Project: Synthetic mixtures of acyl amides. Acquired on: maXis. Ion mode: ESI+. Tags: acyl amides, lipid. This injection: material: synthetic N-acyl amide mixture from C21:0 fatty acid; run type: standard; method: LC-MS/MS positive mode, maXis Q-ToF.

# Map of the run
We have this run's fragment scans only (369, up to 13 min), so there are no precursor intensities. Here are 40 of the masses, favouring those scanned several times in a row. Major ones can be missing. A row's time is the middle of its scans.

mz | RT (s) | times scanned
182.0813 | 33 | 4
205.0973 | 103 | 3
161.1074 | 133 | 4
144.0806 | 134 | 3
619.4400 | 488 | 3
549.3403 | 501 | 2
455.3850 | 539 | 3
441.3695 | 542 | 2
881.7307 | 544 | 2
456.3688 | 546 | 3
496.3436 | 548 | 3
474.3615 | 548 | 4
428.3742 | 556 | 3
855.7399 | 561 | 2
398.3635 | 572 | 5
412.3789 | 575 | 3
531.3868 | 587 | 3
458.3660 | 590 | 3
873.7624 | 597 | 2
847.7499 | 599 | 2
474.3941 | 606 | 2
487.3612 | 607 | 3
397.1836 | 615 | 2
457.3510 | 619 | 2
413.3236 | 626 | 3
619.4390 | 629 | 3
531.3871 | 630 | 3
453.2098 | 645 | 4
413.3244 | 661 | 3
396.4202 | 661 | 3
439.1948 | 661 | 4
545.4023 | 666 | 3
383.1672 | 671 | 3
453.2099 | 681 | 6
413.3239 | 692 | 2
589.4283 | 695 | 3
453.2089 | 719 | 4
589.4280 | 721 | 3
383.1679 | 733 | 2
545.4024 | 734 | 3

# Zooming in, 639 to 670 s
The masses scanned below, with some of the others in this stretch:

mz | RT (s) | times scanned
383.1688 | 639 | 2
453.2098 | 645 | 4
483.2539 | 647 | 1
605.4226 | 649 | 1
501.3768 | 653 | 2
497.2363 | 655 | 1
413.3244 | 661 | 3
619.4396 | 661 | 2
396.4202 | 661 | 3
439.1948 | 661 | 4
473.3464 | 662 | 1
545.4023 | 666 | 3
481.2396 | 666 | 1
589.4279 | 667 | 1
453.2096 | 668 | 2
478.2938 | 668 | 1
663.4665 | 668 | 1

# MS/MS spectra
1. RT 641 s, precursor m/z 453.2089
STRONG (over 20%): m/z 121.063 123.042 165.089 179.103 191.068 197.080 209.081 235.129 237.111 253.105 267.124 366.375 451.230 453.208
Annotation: Best ion formula, uncertain: C21H34NaO9+. A better scan would help confirm this.
Annotated peaks:
  165.089 = C8H14NaO2+
  179.103 = C9H16NaO2+
  191.068 = C9H12NaO3+
  197.080 = C10H13O4+
  209.081 = C11H13O4+
  253.105 = C11H18NaO5+
  453.208 = C21H34NaO9+ precursor

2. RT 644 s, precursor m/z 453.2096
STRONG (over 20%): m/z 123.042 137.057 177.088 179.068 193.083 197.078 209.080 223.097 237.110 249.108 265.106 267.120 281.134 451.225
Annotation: Best ion formula, uncertain: C21H34NaO9+.
Annotated peaks:
  137.057 = C6H10NaO2+
  177.088 = C9H14NaO2+
  179.068 = C8H12NaO3+
  193.083 = C9H14NaO3+
  197.078 = C8H14NaO4+
  223.097 = C12H15O4+
  265.106 = C14H17O5+
  267.120 = C12H20NaO5+

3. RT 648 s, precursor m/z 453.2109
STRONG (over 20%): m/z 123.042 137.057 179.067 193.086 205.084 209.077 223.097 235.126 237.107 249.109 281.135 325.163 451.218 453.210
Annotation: Best ion formula, uncertain: C21H34NaO9+. A better scan would help confirm this.
Annotated peaks:
  137.057 = C6H10NaO2+
  179.067 = C8H12NaO3+
  193.086 = C11H13O3+
  205.084 = C10H14NaO3+
  223.097 = C12H15O4+
  249.109 = C12H18NaO4+
  281.135 = C13H22NaO5+
  325.163 = C17H25O6+
  453.210 = C21H34NaO9+ precursor

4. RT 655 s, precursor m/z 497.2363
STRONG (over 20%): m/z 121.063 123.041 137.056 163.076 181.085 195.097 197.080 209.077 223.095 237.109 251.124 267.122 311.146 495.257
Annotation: C23H38NaO10+; most likely C23H38O10 as [M+Na]+. No structure assigned.
Annotated peaks:
  121.063 = C6H10NaO+
  163.076 = C10H11O2+
  181.085 = C10H13O3+
  197.080 = C10H13O4+
  223.095 = C10H16NaO4+
  237.109 = C11H18NaO4+
  251.124 = C12H20NaO4+
  267.122 = C14H19O5+
  311.146 = C14H24NaO6+

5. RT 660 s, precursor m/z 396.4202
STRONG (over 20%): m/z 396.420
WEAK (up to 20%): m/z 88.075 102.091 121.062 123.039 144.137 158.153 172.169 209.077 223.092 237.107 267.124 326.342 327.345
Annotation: Formula candidates: C26H54NO+ 0.74. If right, neutral C26H53NO, [M+H]+. Assuming C26H54NO+: peaks explained: 326.342 C21H44NO+, 102.091 C5H12NO+, 88.075 C4H10NO+.

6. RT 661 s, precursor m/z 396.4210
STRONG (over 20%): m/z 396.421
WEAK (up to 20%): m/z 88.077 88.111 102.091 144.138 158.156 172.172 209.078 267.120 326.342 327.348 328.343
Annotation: C26H54NO+; most likely C26H53NO as [M+H]+. No structure assigned. Likely class: Fatty Acyls.
Annotated peaks:
  88.077 = C4H10NO+
  102.091 = C5H12NO+
  144.138 = C8H18NO+
  326.342 = C21H44NO+ loss of C5H10
  396.421 = C26H54NO+ precursor

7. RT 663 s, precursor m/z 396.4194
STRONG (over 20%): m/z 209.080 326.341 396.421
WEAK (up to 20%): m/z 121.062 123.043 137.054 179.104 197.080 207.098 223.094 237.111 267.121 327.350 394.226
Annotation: The ion is C26H54NO+. A better scan would help confirm this.

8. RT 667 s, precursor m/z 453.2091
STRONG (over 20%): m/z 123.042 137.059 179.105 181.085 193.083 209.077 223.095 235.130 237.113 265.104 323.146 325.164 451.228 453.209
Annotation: Best ion formula, uncertain: C21H34NaO9+. A better scan would help confirm this.
Annotated peaks:
  137.059 = C8H9O2+
  193.083 = C9H14NaO3+
  223.095 = C10H16NaO4+
  235.130 = C12H20NaO3+
  265.104 = C12H18NaO5+
  323.146 = C15H24NaO6+
  325.164 = C17H25O6+
  453.209 = C21H34NaO9+ precursor

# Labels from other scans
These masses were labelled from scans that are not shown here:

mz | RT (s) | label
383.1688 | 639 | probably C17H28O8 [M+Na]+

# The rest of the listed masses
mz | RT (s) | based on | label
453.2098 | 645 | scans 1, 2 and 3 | tentatively C21H34NaO9+
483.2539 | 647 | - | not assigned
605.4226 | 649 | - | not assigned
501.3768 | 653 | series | probably a PEG-type polymer or detergent, in a series with steps of C2H4O
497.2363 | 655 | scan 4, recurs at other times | probably C23H38O10 [M+Na]+ (perhaps background, or a peak's tail)
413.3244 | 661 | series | probably a PEG-type polymer or detergent, in a series with steps of C2H4O
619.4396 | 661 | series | probably a PEG-type polymer or detergent, in a series with steps of C2H4O
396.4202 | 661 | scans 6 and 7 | probably C26H53NO [M+H]+
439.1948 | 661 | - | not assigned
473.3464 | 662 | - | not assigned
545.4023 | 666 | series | probably a PEG-type polymer or detergent, in a series with steps of C2H4O
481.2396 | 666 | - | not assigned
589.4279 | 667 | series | probably a PEG-type polymer or detergent, in a series with steps of C2H4O
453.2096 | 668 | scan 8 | tentatively C21H34NaO9+
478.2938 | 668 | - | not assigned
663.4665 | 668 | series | probably a PEG-type polymer or detergent, in a series with steps of C2H4O